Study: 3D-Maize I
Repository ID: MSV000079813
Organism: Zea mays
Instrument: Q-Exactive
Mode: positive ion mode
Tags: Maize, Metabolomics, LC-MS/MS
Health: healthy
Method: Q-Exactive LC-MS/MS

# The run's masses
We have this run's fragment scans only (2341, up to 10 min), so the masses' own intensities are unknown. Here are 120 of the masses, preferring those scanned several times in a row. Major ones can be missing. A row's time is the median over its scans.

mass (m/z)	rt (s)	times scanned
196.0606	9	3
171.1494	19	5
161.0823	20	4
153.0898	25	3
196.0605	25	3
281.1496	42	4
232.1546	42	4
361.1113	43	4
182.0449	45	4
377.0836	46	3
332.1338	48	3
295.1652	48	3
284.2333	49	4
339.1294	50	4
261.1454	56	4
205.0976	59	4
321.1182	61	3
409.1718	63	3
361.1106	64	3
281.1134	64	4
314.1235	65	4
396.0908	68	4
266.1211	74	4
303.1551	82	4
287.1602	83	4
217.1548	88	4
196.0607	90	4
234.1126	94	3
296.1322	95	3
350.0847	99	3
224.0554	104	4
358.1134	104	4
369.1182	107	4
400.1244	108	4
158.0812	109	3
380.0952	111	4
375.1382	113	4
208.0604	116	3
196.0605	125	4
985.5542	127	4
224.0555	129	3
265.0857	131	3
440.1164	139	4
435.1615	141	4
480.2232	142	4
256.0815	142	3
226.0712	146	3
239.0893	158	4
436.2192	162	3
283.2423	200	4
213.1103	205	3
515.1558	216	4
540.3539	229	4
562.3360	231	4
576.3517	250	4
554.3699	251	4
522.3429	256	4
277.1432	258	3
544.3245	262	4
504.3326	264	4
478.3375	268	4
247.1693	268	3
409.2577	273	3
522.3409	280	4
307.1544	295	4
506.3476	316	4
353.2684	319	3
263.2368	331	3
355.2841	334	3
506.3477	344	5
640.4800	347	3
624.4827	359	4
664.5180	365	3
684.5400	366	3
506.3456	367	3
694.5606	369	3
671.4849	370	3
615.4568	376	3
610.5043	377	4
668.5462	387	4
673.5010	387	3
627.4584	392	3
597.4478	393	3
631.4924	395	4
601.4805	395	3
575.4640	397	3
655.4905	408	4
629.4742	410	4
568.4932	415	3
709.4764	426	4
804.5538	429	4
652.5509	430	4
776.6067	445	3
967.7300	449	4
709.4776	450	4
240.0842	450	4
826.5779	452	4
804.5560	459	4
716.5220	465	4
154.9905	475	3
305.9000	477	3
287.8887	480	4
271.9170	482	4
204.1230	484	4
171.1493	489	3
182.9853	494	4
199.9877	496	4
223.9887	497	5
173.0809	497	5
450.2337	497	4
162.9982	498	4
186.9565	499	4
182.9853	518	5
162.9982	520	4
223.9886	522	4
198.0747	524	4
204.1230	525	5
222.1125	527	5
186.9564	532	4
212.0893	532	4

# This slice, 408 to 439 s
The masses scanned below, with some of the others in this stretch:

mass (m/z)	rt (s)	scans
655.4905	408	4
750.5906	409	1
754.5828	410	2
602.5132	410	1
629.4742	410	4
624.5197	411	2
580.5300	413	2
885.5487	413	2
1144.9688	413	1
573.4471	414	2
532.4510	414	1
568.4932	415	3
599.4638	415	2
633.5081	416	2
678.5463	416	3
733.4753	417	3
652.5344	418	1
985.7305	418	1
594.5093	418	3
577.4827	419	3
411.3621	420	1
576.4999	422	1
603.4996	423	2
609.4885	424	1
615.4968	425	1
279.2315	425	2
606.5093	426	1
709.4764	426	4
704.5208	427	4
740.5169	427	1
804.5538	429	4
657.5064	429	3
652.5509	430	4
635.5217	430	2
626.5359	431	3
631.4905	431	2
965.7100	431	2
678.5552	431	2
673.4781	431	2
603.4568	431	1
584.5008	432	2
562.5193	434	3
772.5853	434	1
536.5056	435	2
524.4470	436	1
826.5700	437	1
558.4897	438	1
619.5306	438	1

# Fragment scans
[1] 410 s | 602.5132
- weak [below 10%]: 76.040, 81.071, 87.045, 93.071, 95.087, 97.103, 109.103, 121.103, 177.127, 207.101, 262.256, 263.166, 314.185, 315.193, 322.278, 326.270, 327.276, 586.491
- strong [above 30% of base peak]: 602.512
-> Likely the lipid Cer 36:2;O3 (C36H69NO4, [M+Na]+). This ion alone may not settle the call.
Assigned peaks:
- m/z 602.512 precursor
- m/z 326.270 C19H36NO3+
- m/z 263.166 C16H23O3+
- m/z 207.101 C12H15O3+
- m/z 177.127 C12H17O+
- m/z 76.040 C2H6NO2+

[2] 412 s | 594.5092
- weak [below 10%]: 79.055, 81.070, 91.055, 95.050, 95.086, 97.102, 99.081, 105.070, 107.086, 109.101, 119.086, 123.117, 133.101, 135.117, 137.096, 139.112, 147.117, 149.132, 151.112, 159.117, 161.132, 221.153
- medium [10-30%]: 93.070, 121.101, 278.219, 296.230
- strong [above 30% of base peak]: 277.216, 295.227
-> Ion C36H68NO5+, likely [M+NH4]+ of C36H64O5; structure open.
Assigned peaks:
- m/z 295.227 C18H31O3+
- m/z 277.216 C18H29O2+
- m/z 221.153 C14H21O2+
- m/z 151.112 C10H15O+
- m/z 149.132 C11H17+
- m/z 147.117 C11H15+
- m/z 137.096 C9H13O+
- m/z 135.117 C10H15+
- m/z 133.101 C10H13+
- m/z 119.086 C9H11+
- m/z 109.101 C8H13+
- m/z 107.086 C8H11+
- m/z 99.081 C6H11O+
- m/z 95.086 C7H11+
- m/z 95.050 C6H7O+
- m/z 93.070 C7H9+
- m/z 81.070 C6H9+
- m/z 79.055 C6H7+

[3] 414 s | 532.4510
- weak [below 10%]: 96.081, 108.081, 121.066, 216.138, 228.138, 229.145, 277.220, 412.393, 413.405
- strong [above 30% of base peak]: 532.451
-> Low-mass fragments fit 108.081 C7H10N+, 96.081 C6H10N+. Formula: undetermined. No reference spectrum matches.

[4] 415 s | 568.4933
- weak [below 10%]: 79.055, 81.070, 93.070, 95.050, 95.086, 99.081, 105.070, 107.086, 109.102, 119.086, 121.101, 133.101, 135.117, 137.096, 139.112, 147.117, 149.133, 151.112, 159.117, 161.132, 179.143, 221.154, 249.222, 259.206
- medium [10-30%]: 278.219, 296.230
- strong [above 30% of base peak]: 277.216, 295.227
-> Ion C34H66NO5+, likely [M+NH4]+ of C34H62O5; structure open.
Assigned peaks:
- m/z 295.227 C18H31O3+
- m/z 277.216 C18H29O2+
- m/z 221.154 C14H21O2+
- m/z 151.112 C10H15O+
- m/z 149.133 C11H17+
- m/z 137.096 C9H13O+
- m/z 135.117 C10H15+
- m/z 133.101 C10H13+
- m/z 109.102 C8H13+
- m/z 107.086 C8H11+
- m/z 99.081 C6H11O+
- m/z 95.086 C7H11+
- m/z 95.050 C6H7O+
- m/z 93.070 C7H9+
- m/z 81.070 C6H9+
- m/z 79.055 C6H7+

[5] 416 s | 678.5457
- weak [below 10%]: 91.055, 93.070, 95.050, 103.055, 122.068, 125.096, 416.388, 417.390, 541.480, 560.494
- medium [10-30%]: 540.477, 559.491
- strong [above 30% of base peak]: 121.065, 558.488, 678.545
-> Low-mass fragments fit 121.065 C8H9O+, 93.070 C7H9+. Formula: undetermined. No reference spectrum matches.

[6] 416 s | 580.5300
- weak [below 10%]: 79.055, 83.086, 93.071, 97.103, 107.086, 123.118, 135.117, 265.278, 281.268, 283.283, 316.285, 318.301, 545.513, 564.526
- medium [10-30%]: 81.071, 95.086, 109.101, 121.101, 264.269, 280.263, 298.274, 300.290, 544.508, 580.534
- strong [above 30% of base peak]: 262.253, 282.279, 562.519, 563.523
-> Comes out with scan 1, and the two masses fit one molecule, C36H69NO4, as [M+Na]+ there and [M+H]+ here. That would make the ion C36H70NO4+.
Assigned peaks:
- m/z 580.534 precursor
- m/z 562.519 C36H68NO3+ loss of H2O
- m/z 544.508 C36H66NO2+ loss of 2 H2O
- m/z 318.301 C18H40NO3+
- m/z 316.285 C18H38NO3+
- m/z 300.290 C18H38NO2+
- m/z 298.274 C18H36NO2+
- m/z 282.279 C18H36NO+
- m/z 280.263 C18H34NO+
- m/z 264.269 C18H34N+
- m/z 262.253 C18H32N+
- m/z 135.117 C10H15+
- m/z 109.101 C8H13+
- m/z 107.086 C8H11+
- m/z 95.086 C7H11+
- m/z 83.086 C6H11+
- m/z 81.071 C6H9+
- m/z 79.055 C6H7+

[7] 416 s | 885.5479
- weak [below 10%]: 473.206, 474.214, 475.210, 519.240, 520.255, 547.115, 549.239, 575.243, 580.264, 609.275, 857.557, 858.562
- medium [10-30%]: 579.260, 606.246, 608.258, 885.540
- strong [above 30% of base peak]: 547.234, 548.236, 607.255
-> Ion C55H73N4O6+, likely [M+H]+ of C55H72N4O6; structure open.
Assigned peaks:
- m/z 857.557 C54H73N4O5+ loss of CO
- m/z 607.255 C35H35N4O6+
- m/z 606.246 C35H34N4O6+•
- m/z 579.260 C34H35N4O5+
- m/z 547.234 C33H31N4O4+
- m/z 519.240 C32H31N4O3+
- m/z 473.206 C28H29N2O5+

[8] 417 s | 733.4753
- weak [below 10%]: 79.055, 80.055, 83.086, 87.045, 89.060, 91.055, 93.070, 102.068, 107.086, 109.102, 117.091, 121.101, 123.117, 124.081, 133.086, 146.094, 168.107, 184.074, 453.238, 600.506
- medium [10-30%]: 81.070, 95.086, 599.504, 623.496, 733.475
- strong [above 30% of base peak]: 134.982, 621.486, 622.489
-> [M+Na]+ of C40H71O8P; a weak lead is CCCCCC=CCC=CCCCCCCCC(=O)OCC(COP(=O)(O)OC)OC(=O)CCCCCCCC=CCC=CCCCCC or something close to it. A better scan would help confirm this.
Assigned peaks:
- m/z 733.475 precursor
- m/z 453.238 C22H39NaO6P+
- m/z 134.982 CH5NaO4P+
- m/z 109.102 C8H13+
- m/z 95.086 C7H11+
- m/z 93.070 C7H9+
- m/z 81.070 C6H9+
- m/z 79.055 C6H7+

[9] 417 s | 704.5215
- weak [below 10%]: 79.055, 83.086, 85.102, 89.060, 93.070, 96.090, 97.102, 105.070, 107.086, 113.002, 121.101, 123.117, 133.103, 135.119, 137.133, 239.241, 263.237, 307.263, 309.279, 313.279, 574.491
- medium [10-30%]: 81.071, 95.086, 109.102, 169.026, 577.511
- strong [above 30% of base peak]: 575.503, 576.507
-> [M+NH4]+ of C38H71O8P; a weak lead is CCCCCC=CCC=CCCCCCCCC(=O)OC(COC(=O)CCCCCCCCCCCCCCC)COP(=O)(O)OC or something close to it. Class: Glycerophospholipids.
Assigned peaks:
- m/z 575.503 C37H67O4+
- m/z 263.237 C18H31O+
- m/z 169.026 C4H10O5P+
- m/z 137.133 C10H17+
- m/z 109.102 C8H13+
- m/z 107.086 C8H11+
- m/z 105.070 C8H9+
- m/z 97.102 C7H13+
- m/z 95.086 C7H11+
- m/z 93.070 C7H9+
- m/z 85.102 C6H13+
- m/z 83.086 C6H11+
- m/z 81.071 C6H9+
- m/z 79.055 C6H7+

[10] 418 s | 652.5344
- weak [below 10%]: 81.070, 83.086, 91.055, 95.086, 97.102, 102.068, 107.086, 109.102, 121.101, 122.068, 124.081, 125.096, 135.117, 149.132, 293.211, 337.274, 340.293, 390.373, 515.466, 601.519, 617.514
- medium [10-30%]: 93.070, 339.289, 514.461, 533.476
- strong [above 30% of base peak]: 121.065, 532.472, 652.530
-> Low-mass fragments fit 135.117 C10H15+, 121.065 C8H9O+, 109.102 C8H13+, 97.102 C7H13+, 95.086 C7H11+, 93.070 C7H9+, 91.055 C7H7+, 83.086 C6H11+, 81.070 C6H9+. Formula: undetermined. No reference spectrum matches.

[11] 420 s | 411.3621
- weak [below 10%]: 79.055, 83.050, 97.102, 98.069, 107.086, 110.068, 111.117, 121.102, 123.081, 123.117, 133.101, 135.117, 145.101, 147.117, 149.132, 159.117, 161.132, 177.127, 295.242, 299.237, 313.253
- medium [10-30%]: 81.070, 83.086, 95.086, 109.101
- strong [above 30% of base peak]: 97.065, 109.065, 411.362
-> Ion C29H47O+, likely [M+H]+ of C29H46O; structure open.
Assigned peaks:
- m/z 411.362 precursor
- m/z 313.253 C22H33O+ loss of C7H14
- m/z 299.237 C21H31O+ loss of C8H16
- m/z 177.127 C12H17O+
- m/z 159.117 C12H15+
- m/z 149.132 C11H17+
- m/z 147.117 C11H15+
- m/z 135.117 C10H15+
- m/z 133.101 C10H13+
- m/z 123.081 C8H11O+
- m/z 111.117 C8H15+
- m/z 109.101 C8H13+
- m/z 109.065 C7H9O+
- m/z 107.086 C8H11+
- m/z 97.102 C7H13+
- m/z 97.065 C6H9O+
- m/z 95.086 C7H11+
- m/z 83.086 C6H11+
- m/z 83.050 C5H7O+
- m/z 81.070 C6H9+
Chance of each structure for C29H46O [M+H]+:
- Stigmasta-4,22-dien-3-one, CCC(C=CC(C)C1CCC2C3CCC4=CC(=O)CCC4(C)C3CCC12C)C(C)C: 0.21
- C=C(CCC(C)C1CCC2C3CCC4=CC(=O)CCC4(C)C3CCC12C)C(C)CC: 0.03
- not listed: 0.76

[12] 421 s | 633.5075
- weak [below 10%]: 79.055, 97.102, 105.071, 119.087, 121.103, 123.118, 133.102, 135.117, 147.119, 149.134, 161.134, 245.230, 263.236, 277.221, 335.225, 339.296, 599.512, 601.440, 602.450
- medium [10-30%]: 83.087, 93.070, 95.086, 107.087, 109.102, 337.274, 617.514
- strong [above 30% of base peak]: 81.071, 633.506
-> Low-mass fragments fit 135.117 C10H15+, 133.102 C10H13+, 109.102 C8H13+, 97.102 C7H13+, 95.086 C7H11+, 93.070 C7H9+, 81.071 C6H9+, 79.055 C6H7+. Formula: undetermined. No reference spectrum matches.

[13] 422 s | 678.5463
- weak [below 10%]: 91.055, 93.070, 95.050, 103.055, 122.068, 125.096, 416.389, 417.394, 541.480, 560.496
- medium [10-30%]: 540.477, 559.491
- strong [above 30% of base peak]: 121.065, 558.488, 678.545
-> Low-mass fragments fit 121.065 C8H9O+, 93.070 C7H9+. Formula: undetermined. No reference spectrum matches.

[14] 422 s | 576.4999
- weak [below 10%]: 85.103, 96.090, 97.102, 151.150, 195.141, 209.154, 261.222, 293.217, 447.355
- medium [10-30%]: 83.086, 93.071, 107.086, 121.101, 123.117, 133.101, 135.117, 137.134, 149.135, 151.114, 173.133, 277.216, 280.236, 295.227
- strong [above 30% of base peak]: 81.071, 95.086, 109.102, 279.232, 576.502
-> Ion C36H66NO4+, likely [M+NH4]+ of C36H62O4; structure open. A better scan would help confirm this.
Assigned peaks:
- m/z 576.502 precursor
- m/z 295.227 C18H31O3+
- m/z 279.232 C18H31O2+
- m/z 277.216 C18H29O2+
- m/z 261.222 C18H29O+
- m/z 209.154 C13H21O2+
- m/z 173.133 C13H17+
- m/z 135.117 C10H15+
- m/z 133.101 C10H13+
- m/z 109.102 C8H13+
- m/z 107.086 C8H11+
- m/z 97.102 C7H13+
- m/z 95.086 C7H11+
- m/z 83.086 C6H11+
- m/z 81.071 C6H9+
Chance of each structure for C36H62O4 [M+NH4]+:
- CCCCCC=CCC=CCCCCCCCC(=O)OC(C=CC=CCCCCCCCC(=O)O)CCCCC: 0.12
- CCCCCC=CCC=CCCCCCCCC(=O)OC(CC=CCC=CCCCCCCCC(=O)O)CCC: 0.08
- FAHFA 18:2/18:2, CCCCCC=CCC=CCCCCCCCC(=O)OC(C=CCC=CCCCCC)CCCCCCC(=O)O: 0.05
- not listed: 0.75

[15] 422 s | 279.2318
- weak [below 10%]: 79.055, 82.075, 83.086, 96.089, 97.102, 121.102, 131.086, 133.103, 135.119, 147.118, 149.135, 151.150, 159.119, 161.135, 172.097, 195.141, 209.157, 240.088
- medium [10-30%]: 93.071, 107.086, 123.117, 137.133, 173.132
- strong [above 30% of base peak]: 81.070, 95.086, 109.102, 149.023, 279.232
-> The ion is C18H31O2+.
Assigned peaks:
- m/z 279.232 precursor
- m/z 137.133 C10H17+ loss of C8H14O2
- m/z 131.086 C10H11+
- m/z 109.102 C8H13+ loss of C10H18O2
- m/z 107.086 C8H11+ loss of C10H20O2
- m/z 97.102 C7H13+ loss of C11H18O2
- m/z 95.086 C7H11+ loss of C11H20O2
- m/z 93.071 C7H9+ loss of C11H22O2
- m/z 83.086 C6H11+ loss of C12H20O2
- m/z 81.070 C6H9+ loss of C12H22O2
- m/z 79.055 C6H7+

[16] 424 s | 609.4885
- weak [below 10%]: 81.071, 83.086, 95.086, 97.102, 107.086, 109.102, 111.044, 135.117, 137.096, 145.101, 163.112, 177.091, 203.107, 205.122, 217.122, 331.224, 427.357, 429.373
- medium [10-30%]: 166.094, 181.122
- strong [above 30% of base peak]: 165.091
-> Tentative composition C40H65O4+. A better scan would help confirm this.
Assigned peaks:
- m/z 217.122 C14H17O2+
- m/z 203.107 C13H15O2+
- m/z 181.122 C11H17O2+
- m/z 165.091 C10H13O2+
- m/z 163.112 C11H15O+
- m/z 135.117 C10H15+
- m/z 111.044 C6H7O2+

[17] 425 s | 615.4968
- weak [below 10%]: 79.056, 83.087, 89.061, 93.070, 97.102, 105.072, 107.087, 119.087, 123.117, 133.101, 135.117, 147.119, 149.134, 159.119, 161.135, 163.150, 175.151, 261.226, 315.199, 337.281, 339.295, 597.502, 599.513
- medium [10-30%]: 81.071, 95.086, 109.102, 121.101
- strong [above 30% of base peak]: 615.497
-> Tentative composition C39H67O5+.
Assigned peaks:
- m/z 615.497 precursor
- m/z 135.117 C10H15+
- m/z 133.101 C10H13+
- m/z 109.102 C8H13+
- m/z 97.102 C7H13+
- m/z 95.086 C7H11+
- m/z 93.070 C7H9+
- m/z 81.071 C6H9+

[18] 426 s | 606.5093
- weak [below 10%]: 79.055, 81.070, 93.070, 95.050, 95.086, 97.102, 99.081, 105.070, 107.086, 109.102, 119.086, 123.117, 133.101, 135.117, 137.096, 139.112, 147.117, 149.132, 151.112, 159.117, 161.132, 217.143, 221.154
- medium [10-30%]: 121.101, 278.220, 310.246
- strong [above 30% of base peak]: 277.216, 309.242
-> Ion C37H68NO5+, likely [M+NH4]+ of C37H64O5; structure open.
Assigned peaks:
- m/z 309.242 C19H33O3+
- m/z 277.216 C18H29O2+
- m/z 217.143 C11H21O4+
- m/z 151.112 C10H15O+
- m/z 149.132 C11H17+
- m/z 147.117 C11H15+
- m/z 139.112 C9H15O+
- m/z 137.096 C9H13O+
- m/z 135.117 C10H15+
- m/z 133.101 C10H13+
- m/z 109.102 C8H13+
- m/z 107.086 C8H11+
- m/z 99.081 C6H11O+
- m/z 95.086 C7H11+
- m/z 93.070 C7H9+
- m/z 81.070 C6H9+
- m/z 79.055 C6H7+

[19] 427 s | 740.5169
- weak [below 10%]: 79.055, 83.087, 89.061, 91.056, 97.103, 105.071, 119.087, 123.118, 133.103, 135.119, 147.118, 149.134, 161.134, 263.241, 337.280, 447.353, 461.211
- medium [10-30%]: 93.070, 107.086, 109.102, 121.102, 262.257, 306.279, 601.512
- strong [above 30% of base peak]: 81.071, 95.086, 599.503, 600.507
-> Low-mass fragments fit 109.102 C8H13+, 107.086 C8H11+, 95.086 C7H11+, 93.070 C7H9+, 81.071 C6H9+. Formula: undetermined. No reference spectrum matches.

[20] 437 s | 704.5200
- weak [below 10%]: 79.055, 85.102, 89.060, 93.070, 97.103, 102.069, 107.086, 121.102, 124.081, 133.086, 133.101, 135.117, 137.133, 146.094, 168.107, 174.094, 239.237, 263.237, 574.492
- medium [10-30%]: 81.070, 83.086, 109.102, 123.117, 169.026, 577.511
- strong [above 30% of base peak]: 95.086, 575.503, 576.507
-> Ion C38H75NO8P+, likely [M+NH4]+ of C38H71O8P; structure open.
Assigned peaks:
- m/z 575.503 C37H67O4+
- m/z 239.237 C16H31O+
- m/z 169.026 C4H10O5P+
- m/z 137.133 C10H17+
- m/z 109.102 C8H13+
- m/z 107.086 C8H11+
- m/z 95.086 C7H11+
- m/z 93.070 C7H9+
- m/z 85.102 C6H13+
- m/z 83.086 C6H11+
- m/z 81.070 C6H9+
- m/z 79.055 C6H7+

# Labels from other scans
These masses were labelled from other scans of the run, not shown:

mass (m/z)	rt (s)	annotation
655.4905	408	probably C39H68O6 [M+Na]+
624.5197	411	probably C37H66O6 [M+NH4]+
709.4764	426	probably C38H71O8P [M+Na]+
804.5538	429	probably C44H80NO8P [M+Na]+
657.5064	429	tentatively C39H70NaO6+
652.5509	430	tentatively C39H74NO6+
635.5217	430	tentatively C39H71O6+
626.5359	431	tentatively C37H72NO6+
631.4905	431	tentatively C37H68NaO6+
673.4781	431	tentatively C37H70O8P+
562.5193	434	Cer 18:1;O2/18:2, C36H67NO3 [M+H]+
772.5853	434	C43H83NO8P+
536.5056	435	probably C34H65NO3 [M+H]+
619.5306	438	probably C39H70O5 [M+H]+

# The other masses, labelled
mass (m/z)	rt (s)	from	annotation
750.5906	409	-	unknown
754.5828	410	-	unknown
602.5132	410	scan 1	likely Cer 36:2;O3, C36H69NO4 [M+Na]+
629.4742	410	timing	probably [M+Na]+ of the molecule that gives 624.5197 (C37H66O6)
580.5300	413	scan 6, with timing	probably [M+H]+ of the molecule that gives 602.5132 (likely Cer 36:2;O3)
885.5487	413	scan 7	probably C55H72N4O6 [M+H]+
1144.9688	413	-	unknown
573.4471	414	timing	probably [M+Na]+ of the molecule that gives 568.4932 (C34H62O5)
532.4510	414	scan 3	unknown
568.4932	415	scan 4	probably C34H62O5 [M+NH4]+
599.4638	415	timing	probably [M+Na]+ of the molecule that gives 594.5093 (C36H64O5)
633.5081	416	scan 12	unknown
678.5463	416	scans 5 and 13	unknown
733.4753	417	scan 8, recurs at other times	tentatively CCCCCC=CCC=CCCCCCCCC(=O)OCC(COP(=O)(O)OC)OC(=O)CCCCCCCC=CCC=CCCCCC or an isomer, C40H71O8P [M+Na]+ (perhaps background, or a peak's tail)
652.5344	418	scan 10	unknown
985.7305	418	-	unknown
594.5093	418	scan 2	probably C36H64O5 [M+NH4]+
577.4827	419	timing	probably [M+H]+ of the molecule that gives 594.5093 (C36H64O5)
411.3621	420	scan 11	probably C29H46O [M+H]+
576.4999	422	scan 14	probably C36H62O4 [M+NH4]+
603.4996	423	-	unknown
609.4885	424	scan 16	tentatively C40H65O4+
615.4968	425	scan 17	tentatively C39H67O5+
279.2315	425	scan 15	C18H31O2+
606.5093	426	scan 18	probably C37H64O5 [M+NH4]+
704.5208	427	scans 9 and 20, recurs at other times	tentatively CCCCCC=CCC=CCCCCCCCC(=O)OC(COC(=O)CCCCCCCCCCCCCCC)COP(=O)(O)OC or an isomer, C38H71O8P [M+NH4]+ (perhaps background, or a peak's tail)
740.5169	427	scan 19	unknown
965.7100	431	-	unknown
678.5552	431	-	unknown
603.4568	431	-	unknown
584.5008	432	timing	probably [M+Na]+ of the molecule that gives 562.5193 (Cer 18:1;O2/18:2)
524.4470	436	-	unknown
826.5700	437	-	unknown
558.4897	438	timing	probably [M+Na]+ of the molecule that gives 536.5056 (C34H65NO3)

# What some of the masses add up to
- At 410 s, 2 masses probably come from one molecule, likely Cer 36:2;O3 (C36H69NO4): 602.5132 [M+Na]+ and 580.5300 [M+H]+.
- At 411 s, 2 masses probably come from one molecule, C37H66O6: 624.5197 [M+NH4]+ and 629.4742 [M+Na]+.
- At 415 s, 2 masses probably come from one molecule, C34H62O5: 568.4932 [M+NH4]+ and 573.4471 [M+Na]+.
- At 418 s, 3 masses probably come from one molecule, C36H64O5: 594.5093 [M+NH4]+, 577.4827 [M+H]+ and 599.4638 [M+Na]+.
- At 434 s, 2 masses probably come from one molecule, Cer 18:1;O2/18:2 (C36H67NO3): 562.5193 [M+H]+ and 584.5008 [M+Na]+.
- At 435 s, 2 masses probably come from one molecule, C34H65NO3: 536.5056 [M+H]+ and 558.4897 [M+Na]+.